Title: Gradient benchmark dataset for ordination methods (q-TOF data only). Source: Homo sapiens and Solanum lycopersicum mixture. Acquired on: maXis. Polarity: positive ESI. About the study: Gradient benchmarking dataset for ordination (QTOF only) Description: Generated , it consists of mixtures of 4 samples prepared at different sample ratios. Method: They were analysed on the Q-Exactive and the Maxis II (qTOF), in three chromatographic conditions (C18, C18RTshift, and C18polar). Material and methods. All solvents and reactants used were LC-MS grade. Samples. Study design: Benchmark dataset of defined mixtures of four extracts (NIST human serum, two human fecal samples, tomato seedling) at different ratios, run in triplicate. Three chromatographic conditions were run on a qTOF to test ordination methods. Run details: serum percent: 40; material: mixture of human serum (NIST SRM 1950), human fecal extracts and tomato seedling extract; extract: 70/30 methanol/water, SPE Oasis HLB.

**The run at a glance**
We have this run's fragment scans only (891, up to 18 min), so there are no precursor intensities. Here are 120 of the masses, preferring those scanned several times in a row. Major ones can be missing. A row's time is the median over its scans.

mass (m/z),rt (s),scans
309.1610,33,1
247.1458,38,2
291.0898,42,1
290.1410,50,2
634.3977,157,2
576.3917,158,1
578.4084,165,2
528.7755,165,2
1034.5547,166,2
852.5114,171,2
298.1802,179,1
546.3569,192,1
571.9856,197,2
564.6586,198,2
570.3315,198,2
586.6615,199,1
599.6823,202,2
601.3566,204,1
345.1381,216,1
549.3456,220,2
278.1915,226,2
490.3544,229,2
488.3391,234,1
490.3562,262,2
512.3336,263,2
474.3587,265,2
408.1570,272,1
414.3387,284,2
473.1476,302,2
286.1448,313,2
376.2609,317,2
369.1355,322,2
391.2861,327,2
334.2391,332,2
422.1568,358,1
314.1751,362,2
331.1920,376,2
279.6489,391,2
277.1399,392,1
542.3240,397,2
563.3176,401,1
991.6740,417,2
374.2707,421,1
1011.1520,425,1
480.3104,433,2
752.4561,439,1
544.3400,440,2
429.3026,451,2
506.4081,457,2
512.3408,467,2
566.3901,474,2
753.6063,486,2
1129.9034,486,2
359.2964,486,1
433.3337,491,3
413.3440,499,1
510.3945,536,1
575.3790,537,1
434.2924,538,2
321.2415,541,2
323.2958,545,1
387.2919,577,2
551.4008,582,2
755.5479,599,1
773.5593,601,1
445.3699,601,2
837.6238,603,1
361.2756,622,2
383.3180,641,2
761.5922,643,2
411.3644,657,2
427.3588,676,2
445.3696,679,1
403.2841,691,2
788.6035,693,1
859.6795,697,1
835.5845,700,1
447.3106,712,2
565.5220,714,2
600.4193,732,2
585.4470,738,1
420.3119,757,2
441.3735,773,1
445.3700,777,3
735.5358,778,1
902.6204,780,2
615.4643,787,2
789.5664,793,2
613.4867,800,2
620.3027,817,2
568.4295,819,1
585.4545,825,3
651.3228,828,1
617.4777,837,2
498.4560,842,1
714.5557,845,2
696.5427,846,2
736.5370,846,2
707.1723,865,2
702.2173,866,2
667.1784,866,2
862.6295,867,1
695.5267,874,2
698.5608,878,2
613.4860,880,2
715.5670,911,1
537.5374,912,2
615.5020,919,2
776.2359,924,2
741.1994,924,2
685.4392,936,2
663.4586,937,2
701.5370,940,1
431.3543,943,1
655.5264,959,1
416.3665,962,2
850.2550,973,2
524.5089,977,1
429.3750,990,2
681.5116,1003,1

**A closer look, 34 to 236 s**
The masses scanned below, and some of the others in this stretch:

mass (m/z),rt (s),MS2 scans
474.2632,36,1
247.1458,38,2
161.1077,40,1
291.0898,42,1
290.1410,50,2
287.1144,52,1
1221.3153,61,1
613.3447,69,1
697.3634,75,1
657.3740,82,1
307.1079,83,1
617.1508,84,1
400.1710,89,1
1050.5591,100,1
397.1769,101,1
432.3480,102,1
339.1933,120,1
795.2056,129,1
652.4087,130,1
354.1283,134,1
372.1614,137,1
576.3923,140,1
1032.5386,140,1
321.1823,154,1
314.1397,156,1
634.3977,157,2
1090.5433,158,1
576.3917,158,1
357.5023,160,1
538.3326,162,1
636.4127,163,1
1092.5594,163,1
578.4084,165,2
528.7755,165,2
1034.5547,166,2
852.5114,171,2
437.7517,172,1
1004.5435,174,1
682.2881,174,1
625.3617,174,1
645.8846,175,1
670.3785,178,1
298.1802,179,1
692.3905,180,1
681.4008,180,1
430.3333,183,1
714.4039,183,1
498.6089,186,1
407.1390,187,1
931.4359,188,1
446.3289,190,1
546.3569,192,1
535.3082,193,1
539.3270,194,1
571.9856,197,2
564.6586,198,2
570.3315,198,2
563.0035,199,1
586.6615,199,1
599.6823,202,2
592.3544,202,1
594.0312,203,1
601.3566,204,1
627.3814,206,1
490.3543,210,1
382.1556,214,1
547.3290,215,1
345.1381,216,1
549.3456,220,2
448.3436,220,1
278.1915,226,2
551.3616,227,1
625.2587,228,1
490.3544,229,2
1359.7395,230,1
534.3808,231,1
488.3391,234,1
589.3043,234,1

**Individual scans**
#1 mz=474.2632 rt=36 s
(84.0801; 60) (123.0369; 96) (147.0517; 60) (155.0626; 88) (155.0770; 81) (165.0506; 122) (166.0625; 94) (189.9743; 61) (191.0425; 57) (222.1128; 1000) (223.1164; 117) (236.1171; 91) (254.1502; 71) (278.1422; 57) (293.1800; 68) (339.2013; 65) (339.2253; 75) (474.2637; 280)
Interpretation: Best ion formula, uncertain: C25H36N3O6+. A better scan would help confirm this.

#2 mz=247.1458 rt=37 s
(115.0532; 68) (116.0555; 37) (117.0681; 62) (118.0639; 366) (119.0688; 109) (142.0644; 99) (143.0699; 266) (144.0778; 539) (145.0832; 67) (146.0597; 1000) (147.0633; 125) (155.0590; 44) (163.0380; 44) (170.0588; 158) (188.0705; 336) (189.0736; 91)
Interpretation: Best ion formula, uncertain: C14H19N2O2+. The call may need more than this one scan.
Annotated peaks:
- 188.0705 = C11H10NO2+ loss of C3H9N
- 170.0588 = C11H8NO+
- 146.0597 = C9H8NO+ loss of C5H11NO
- 142.0644 = C10H8N+ loss of C4H11NO2
- 118.0639 = C8H8N+ loss of C6H11NO2
- 115.0532 = C9H7+ loss of C5H12N2O2

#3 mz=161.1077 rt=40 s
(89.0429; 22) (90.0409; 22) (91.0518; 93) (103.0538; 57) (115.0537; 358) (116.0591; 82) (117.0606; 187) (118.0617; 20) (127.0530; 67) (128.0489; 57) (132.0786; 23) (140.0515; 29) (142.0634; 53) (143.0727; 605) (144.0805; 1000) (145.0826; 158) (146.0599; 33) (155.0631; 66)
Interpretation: Likely Tryptamine, NCCc1c[nH]c2ccccc12 (C10H12N2, [M+H]+).
Annotated peaks:
- 144.0805 = C10H10N+ loss of NH3
- 143.0727 = C10H9N+•
- 115.0537 = C9H7+ loss of CH6N2
- 103.0538 = C8H7+ loss of C2H6N2
Ranked candidates for C10H12N2 [M+H]+:
- Tryptamine, NCCc1c[nH]c2ccccc12: 0.81
- other: 0.19

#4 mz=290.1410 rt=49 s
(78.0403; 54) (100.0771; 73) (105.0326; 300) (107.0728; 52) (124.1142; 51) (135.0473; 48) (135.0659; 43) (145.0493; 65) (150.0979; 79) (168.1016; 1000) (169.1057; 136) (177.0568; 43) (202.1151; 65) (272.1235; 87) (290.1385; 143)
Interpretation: C16H20NO4+; most likely C16H19NO4 as [M+H]+. No structure assigned. A better scan would help confirm this.
Annotated peaks:
- 290.1385 = precursor
- 168.1016 = C9H14NO2+ loss of C7H6O2
- 145.0493 = C6H9O4+ loss of C10H11N
- 105.0326 = C7H5O+ loss of C9H15NO3
Ranked candidates for C16H19NO4 [M+H]+:
- Benzoylecgonine, CN1C2CCC1C(C(=O)O)C(OC(=O)c1ccccc1)C2: 0.17
- Norcocaine, COC(=O)C1C2CCC(CC1OC(=O)c1ccccc1)N2: 0.06
- other: 0.77

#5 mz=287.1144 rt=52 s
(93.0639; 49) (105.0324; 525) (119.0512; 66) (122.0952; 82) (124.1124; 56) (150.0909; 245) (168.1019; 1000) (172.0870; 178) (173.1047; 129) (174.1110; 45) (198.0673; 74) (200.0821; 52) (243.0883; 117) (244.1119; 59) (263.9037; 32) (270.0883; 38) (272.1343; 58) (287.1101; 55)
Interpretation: Ion formula C14H15N4O3+; adduct and structure open.

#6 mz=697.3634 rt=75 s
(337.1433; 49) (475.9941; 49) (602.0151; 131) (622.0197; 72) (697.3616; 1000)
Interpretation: Best ion formula, uncertain: C37H51N4O9+. The selected precursor is its M+2 isotope peak.

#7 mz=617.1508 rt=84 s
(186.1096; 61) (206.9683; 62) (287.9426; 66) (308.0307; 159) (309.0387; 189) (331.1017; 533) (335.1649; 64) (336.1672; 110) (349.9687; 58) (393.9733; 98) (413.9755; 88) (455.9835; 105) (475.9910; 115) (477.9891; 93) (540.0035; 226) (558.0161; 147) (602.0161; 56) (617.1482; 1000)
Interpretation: [M+Na]+ of C27H30O15: kaempferol-3-O-rutinoside, CC1OC(OCC2OC(Oc3c(-c4ccc(O)cc4)oc4cc(O)cc(O)c4c3=O)C(O)C(O)C2O)C(O)C(O)C1O, or an isomer much like it.

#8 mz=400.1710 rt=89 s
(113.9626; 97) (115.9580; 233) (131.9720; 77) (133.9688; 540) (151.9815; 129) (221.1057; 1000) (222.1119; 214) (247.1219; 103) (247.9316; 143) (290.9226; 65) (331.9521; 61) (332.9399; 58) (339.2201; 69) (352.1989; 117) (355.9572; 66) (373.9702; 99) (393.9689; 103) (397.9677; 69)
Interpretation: [M+H]+ of C21H25N3O3S; probably Quetiapine Sulfoxide, [O-][S+]1c2ccccc2N=C(N2CCN(CCOCCO)CC2)c2ccccc21 or a near isomer.
Annotated peaks:
- 352.1989 = C21H26N3O2+ loss of OS
- 247.1219 = C17H15N2+ loss of C4H11NO3S
- 221.1057 = C15H13N2+ loss of C6H13NO3S
Ranked candidates for C21H25N3O3S [M+H]+:
- Quetiapine Sulfoxide, [O-][S+]1c2ccccc2N=C(N2CCN(CCOCCO)CC2)c2ccccc21: 0.44
- [O-][N+]1(CCOCCO)CCN(C2=Nc3ccccc3Sc3ccccc32)CC1: 0.07
- other: 0.49

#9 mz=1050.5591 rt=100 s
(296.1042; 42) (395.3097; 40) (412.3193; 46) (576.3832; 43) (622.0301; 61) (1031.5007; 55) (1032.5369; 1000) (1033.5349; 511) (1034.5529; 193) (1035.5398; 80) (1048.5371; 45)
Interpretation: Best ion formula, uncertain: C50H84NO22+. A better scan would help confirm this.
Annotated peaks:
- 1032.5369 = C50H82NO21+ loss of H2O
- 412.3193 = C27H42NO2+
- 296.1042 = C21H14NO+
Ranked candidates for C50H83NO22 [M+H]+:
- Lycoperoside H, CC1CNC2C(C)C3C(CC4C5CCC6CC(OC7OC(CO)C(OC8OC(CO)C(O)C(OC9OCC(O)C(O)C9O)C8OC8OC(CO)C(O)C(O)C8O)C(O)C7O)CCC6(C)C5CCC43C)OC2(O)C1: 0.10
- CC1CNC2(OC3CC4C5CCC6CC(OC7OC(CO)C(OC8OC(CO)C(O)C(OC9OCC(O)C(O)C9O)C8OC8OC(CO)C(O)C(O)C8O)C(O)C7O)CCC6(C)C5CCC4(C)C3C2C)C(O)C1 (in silico): 0.08
- other: 0.82

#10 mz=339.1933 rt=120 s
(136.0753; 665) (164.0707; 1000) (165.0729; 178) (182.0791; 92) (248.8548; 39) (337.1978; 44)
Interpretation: Fragments with one fitting formula: 136.0753 C8H10NO+. Possible markers: 136.0753 (tyrosine immonium). Formula candidates: C17H27N2O5+, score 0.27. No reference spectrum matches.

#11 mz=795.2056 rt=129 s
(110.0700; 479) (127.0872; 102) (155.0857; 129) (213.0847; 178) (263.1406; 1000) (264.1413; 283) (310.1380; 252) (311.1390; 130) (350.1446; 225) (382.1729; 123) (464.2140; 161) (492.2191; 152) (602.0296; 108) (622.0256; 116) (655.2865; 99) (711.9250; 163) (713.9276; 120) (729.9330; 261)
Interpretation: Fragments with one fitting formula: 155.0857 C12H11+, 110.0700 C5H8N3+. Possible markers: 110.0700 (histidine immonium). No formula scored well. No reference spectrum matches.

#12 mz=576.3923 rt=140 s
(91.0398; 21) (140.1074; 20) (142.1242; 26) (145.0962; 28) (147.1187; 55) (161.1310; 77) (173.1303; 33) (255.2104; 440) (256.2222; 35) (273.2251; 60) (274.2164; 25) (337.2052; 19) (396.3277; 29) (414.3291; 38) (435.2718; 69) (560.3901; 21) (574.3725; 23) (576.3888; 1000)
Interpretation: Ion formula C33H54NO7+; adduct and structure open. Likely class: Steroids and steroid derivatives. A better scan would help confirm this.
Annotated peaks:
- 576.3888 = precursor
- 435.2718 = C25H39O6+ loss of C8H15NO
- 274.2164 = C18H28NO+
- 255.2104 = C19H27+
- 161.1310 = C12H17+
- 140.1074 = C8H14NO+

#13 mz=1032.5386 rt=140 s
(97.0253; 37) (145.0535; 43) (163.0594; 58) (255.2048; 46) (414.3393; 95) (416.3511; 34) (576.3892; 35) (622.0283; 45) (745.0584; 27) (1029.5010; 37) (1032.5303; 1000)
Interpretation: Ion formula C50H82NO21+; adduct and structure open. A better scan would help confirm this.

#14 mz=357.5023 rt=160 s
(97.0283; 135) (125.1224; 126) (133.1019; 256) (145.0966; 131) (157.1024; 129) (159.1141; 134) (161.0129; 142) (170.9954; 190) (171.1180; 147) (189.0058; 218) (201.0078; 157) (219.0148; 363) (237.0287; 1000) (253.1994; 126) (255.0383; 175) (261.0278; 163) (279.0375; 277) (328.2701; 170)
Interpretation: Fragments with one fitting formula: 145.0966 C6H13N2O2+, 97.0283 C5H5O2+. No formula scored well. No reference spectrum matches.

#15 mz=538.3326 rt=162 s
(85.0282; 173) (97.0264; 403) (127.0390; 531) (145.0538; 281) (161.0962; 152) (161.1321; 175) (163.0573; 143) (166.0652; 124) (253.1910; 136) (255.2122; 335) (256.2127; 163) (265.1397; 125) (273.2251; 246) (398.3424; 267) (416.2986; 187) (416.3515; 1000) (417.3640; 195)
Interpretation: Fragments with one fitting formula: 161.1321 C12H17+, 127.0390 C6H7O3+, 85.0282 C4H5O2+. Formula candidates: C28H48N3O5S+, score 0.09. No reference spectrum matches.

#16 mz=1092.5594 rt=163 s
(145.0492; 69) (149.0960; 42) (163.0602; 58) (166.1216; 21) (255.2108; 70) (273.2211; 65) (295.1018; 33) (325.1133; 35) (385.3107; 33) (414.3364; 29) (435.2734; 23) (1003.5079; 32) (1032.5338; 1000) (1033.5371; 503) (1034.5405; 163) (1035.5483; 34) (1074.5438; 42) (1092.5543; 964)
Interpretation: Best ion formula, uncertain: C52H86NO23+.
Annotated peaks:
- 1092.5543 = precursor
- 1074.5438 = C52H84NO22+ loss of H2O
- 1033.5371 = C50H83NO21+•
- 1032.5338 = C50H82NO21+ loss of C2H4O2
- 273.2211 = C19H29O+
- 255.2108 = C19H27+
- 163.0602 = C6H11O5+
- 149.0960 = C10H13O+
- 145.0492 = C6H9O4+
Ranked candidates for C52H85NO23 [M+H]+:
- CC(=O)OC1CC(C)CNC12OC1CC3C4CCC5CC(OC6OC(CO)C(OC7OC(CO)C(O)C(OC8OCC(O)C(O)C8O)C7OC7OC(CO)C(O)C(O)C7O)C(O)C6O)CCC5(C)C4CCC3(C)C1C2C: 0.40
- other: 0.60

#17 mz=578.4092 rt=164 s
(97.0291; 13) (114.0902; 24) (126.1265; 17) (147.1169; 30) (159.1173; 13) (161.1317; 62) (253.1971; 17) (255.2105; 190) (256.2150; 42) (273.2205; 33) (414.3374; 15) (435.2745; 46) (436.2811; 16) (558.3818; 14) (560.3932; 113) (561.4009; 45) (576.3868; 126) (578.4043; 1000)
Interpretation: C33H56NO7+; most likely C33H55NO7 as [M+H]+. No structure assigned.
Annotated peaks:
- 578.4043 = precursor
- 561.4009 = C33H55NO6+•
- 560.3932 = C33H54NO6+ loss of H2O
- 435.2745 = C25H39O6+ loss of C8H17NO
- 273.2205 = C19H29O+
- 255.2105 = C19H27+
- 161.1317 = C12H17+
- 147.1169 = C11H15+
- 126.1265 = C8H16N+
- 114.0902 = C6H12NO+
Ranked candidates for C33H55NO7 [M+H]+:
- CC1CCC2(NC1)OC1CC3C4CCC5CC(OC6OC(CO)C(O)C(O)C6O)CCC5(C)C4CCC3(C)C1C2C: 0.47
- Capsicastrine, CC1CCC(C(C)C2C(O)CC3C4CC=C5CC(OC6OC(CO)C(O)C(O)C6O)CCC5(C)C4CCC32C)NC1: 0.19
- other: 0.34

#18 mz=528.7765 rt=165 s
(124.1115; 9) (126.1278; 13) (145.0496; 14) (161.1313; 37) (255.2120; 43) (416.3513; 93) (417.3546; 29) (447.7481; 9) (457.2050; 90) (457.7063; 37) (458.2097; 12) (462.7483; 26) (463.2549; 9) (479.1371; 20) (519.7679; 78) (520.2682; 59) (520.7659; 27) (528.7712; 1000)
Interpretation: Fragments with one fitting formula: 161.1313 C12H17+, 126.1278 C8H16N+, 124.1115 C8H14N+. No formula scored well. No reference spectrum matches.

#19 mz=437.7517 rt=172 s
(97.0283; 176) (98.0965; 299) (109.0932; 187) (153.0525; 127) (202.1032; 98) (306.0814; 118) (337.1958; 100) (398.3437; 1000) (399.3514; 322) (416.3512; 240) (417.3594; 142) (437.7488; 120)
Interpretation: Fragments with one fitting formula: 98.0965 C6H12N+, 97.0283 C5H5O2+. No formula scored well. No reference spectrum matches.

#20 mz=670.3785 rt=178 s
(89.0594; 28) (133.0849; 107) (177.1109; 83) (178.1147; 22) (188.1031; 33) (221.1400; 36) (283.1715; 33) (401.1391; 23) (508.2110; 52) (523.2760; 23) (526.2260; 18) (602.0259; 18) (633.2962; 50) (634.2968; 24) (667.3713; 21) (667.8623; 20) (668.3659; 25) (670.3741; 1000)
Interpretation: Fragments with one fitting formula: 89.0594 C4H9O2+. Possible markers: 89.0594 (polyethylene glycol unit). No formula scored well. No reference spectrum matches.

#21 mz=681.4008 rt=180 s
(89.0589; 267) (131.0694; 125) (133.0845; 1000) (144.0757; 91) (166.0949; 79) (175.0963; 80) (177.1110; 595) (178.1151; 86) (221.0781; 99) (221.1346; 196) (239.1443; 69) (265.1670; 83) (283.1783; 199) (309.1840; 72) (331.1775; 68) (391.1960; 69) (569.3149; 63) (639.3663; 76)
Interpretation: Fragments with one fitting formula: 144.0757 C5H10N3O2+, 89.0589 C4H9O2+. Possible markers: 89.0589 (polyethylene glycol unit). No formula scored well. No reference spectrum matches.

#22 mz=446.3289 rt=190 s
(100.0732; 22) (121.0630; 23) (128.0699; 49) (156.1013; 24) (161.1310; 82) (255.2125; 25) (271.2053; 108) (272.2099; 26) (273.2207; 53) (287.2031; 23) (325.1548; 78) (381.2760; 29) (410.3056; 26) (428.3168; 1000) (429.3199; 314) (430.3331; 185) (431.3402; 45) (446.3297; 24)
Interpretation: Ion formula C27H44NO4+; adduct and structure open. A better scan would help confirm this.

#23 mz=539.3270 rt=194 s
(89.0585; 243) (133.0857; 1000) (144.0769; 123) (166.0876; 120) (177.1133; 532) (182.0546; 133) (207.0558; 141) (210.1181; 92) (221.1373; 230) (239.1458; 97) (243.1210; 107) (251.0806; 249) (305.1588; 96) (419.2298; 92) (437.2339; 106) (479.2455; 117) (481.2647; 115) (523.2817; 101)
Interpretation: Fragments with one fitting formula: 133.0857 C6H13O3+, 89.0585 C4H9O2+. Possible markers: 133.0857 (polyethylene glycol unit), 89.0585 (polyethylene glycol unit). No formula scored well. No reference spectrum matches.

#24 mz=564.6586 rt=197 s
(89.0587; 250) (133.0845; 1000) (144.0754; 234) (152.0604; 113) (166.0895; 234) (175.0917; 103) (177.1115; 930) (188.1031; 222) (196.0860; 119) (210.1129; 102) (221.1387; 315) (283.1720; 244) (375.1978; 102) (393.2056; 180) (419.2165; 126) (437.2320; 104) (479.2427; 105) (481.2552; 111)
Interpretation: Fragments with one fitting formula: 144.0754 C5H10N3O2+, 89.0587 C4H9O2+. Possible markers: 89.0587 (polyethylene glycol unit). No formula scored well. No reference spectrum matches.

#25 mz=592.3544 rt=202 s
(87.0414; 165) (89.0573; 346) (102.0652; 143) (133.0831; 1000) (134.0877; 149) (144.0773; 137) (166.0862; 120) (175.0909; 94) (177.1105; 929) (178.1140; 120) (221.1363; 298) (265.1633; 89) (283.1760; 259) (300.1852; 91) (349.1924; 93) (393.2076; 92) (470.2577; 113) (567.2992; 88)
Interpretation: Fragments with one fitting formula: 166.0862 C9H12NO2+, 102.0652 C3H8N3O+. No formula scored well. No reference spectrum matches.

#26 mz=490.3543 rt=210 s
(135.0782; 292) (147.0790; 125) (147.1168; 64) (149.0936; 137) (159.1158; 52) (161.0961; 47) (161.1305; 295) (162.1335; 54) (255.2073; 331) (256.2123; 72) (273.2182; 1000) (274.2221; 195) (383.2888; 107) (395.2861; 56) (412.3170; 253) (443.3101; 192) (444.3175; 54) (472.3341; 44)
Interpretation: Fragments with one fitting formula: 159.1158 C12H15+, 147.1168 C11H15+. No formula scored well. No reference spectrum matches.

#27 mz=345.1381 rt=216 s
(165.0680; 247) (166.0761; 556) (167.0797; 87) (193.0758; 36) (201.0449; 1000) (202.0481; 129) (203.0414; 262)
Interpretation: Likely De(carboxymethoxy) cetirizine acetic acid, O=C(O)CN1CCN(C(c2ccccc2)c2ccc(Cl)cc2)CC1 (C19H21ClN2O2, [M+H]+). Likely class: Benzene and substituted derivatives.
Annotated peaks:
- 201.0449 = C13H10Cl+ loss of C6H12N2O2
- 166.0761 = C13H10+•
- 165.0680 = C7H14ClO2+ loss of C12H8N2
Ranked candidates for C19H21ClN2O2 [M+H]+:
- De(carboxymethoxy) cetirizine acetic acid, O=C(O)CN1CCN(C(c2ccccc2)c2ccc(Cl)cc2)CC1: 0.78
- other: 0.22

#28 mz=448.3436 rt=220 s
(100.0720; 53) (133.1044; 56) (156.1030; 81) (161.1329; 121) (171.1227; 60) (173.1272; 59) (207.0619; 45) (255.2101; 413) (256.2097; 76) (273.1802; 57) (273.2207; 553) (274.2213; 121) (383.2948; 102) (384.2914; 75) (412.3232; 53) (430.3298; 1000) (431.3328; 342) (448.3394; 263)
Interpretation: Ion formula C27H46NO4+; adduct and structure open. A better scan would help confirm this.
Annotated peaks:
- 448.3394 = precursor
- 430.3298 = C27H44NO3+ loss of H2O
- 383.2948 = C26H39O2+
- 273.2207 = C19H29O+ loss of C8H17NO3
- 255.2101 = C19H27+ loss of C8H19NO4

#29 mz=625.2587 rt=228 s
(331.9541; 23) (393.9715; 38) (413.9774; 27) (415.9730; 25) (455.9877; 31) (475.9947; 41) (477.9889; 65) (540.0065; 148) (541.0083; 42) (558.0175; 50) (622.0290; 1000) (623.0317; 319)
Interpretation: Best ion formula, uncertain: C36H37N2O8+. Some main peaks are unassigned, so the spectrum may be mixed.

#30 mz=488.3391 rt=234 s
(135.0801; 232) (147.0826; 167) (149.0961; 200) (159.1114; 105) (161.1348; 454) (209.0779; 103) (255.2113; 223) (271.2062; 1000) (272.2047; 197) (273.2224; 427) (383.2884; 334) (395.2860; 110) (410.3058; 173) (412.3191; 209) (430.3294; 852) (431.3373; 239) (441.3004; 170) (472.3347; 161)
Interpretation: Ion formula C29H46NO5+; adduct and structure open. A better scan would help confirm this.

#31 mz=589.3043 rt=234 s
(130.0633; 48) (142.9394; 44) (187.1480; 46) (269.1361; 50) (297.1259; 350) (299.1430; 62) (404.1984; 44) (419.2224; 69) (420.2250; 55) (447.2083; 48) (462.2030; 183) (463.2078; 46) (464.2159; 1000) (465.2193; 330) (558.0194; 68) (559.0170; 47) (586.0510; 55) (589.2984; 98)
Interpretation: C33H41N4O6+; most likely C33H40N4O6 as [M+H]+. No structure assigned.
Annotated peaks:
- 589.2984 = precursor
- 464.2159 = C26H30N3O5+ loss of C7H11NO
- 420.2250 = C25H30N3O3+ loss of C8H11NO3
- 299.1430 = C22H19O+
- 297.1259 = C22H17O+
- 187.1480 = C14H19+
Ranked candidates for C33H40N4O6 [M+H]+:
- CCC1=C(C)C(C=c2[nH]c(=Cc3[nH]c(CC4NC(=O)C(C)=C4CC)c(C)c3CCC(=O)O)c(CCC(=O)O)c2C)=NC1=O: 0.47
- other: 0.53

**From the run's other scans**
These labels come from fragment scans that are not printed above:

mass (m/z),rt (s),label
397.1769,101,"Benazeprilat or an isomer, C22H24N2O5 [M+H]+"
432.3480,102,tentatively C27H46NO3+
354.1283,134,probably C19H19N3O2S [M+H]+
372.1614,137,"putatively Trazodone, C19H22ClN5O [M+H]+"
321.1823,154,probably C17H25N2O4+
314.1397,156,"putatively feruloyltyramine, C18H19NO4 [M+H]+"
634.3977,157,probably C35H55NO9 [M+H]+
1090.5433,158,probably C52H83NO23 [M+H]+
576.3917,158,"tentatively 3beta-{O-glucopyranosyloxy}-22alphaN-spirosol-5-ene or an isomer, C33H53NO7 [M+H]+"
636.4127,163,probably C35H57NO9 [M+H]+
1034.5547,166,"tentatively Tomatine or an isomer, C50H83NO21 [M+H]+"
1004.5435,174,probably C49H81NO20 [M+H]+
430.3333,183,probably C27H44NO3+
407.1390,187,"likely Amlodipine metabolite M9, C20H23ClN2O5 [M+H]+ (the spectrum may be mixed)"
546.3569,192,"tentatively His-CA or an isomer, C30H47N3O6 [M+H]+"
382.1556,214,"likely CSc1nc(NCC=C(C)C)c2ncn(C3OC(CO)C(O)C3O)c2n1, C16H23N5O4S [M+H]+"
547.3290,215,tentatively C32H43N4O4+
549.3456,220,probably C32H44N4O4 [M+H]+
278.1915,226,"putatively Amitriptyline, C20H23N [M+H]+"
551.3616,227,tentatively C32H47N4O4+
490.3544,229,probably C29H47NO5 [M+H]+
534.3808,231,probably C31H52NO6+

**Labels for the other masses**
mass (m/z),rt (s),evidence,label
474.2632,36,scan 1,tentatively C25H36N3O6+
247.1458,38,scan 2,tentatively C14H19N2O2+
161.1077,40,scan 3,"likely Tryptamine, C10H12N2 [M+H]+"
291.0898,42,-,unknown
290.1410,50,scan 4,probably C16H19NO4 [M+H]+
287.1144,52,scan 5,probably C14H15N4O3+
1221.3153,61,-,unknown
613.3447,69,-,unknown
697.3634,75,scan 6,perhaps an isotope peak of C37H51N4O9+
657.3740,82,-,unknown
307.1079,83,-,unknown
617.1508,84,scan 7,"likely kaempferol-3-O-rutinoside or an isomer, C27H30O15 [M+Na]+"
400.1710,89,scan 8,"likely Quetiapine Sulfoxide or an isomer, C21H25N3O3S [M+H]+"
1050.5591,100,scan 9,tentatively C50H84NO22+
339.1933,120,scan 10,unknown
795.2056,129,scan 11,unknown
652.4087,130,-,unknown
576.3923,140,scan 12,probably C33H54NO7+
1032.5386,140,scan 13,probably C50H82NO21+
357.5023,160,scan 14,unknown
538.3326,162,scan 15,unknown
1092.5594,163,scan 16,tentatively C52H86NO23+
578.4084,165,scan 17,probably C33H55NO7 [M+H]+
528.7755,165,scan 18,unknown
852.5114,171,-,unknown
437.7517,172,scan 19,unknown
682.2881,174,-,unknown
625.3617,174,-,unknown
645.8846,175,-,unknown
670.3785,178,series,"probably an ethoxylated polymer, one of a series with steps of C2H4O"
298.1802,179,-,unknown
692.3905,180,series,"probably an ethoxylated polymer, one of a series with steps of C2H4O"
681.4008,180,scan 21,unknown
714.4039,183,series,"probably an ethoxylated polymer, one of a series with steps of C2H4O"
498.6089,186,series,"probably an ethoxylated polymer, one of a series with steps of C2H4O"
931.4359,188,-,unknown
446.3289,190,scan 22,probably C27H44NO4+
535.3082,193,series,"probably an ethoxylated polymer, one of a series with steps of C2H4O"
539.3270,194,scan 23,unknown
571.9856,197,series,"probably an ethoxylated polymer, one of a series with steps of C2H4O"
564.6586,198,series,"probably an ethoxylated polymer, one of a series with steps of C2H4O"
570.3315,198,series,"probably an ethoxylated polymer, one of a series with steps of C2H4O"
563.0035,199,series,"probably an ethoxylated polymer, one of a series with steps of C2H4O"
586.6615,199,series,"probably an ethoxylated polymer, one of a series with steps of C2H4O"
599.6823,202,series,"probably an ethoxylated polymer, one of a series with steps of C2H4O"
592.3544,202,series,"probably an ethoxylated polymer, one of a series with steps of C2H4O"
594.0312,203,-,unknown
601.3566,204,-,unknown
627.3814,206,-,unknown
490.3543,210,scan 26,unknown
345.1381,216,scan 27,"likely De(carboxymethoxy) cetirizine acetic acid, C19H21ClN2O2 [M+H]+"
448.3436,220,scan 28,probably C27H46NO4+
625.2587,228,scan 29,tentatively C36H37N2O8+ (the spectrum may be mixed)
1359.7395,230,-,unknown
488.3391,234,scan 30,probably C29H46NO5+
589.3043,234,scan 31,probably C33H40N4O6 [M+H]+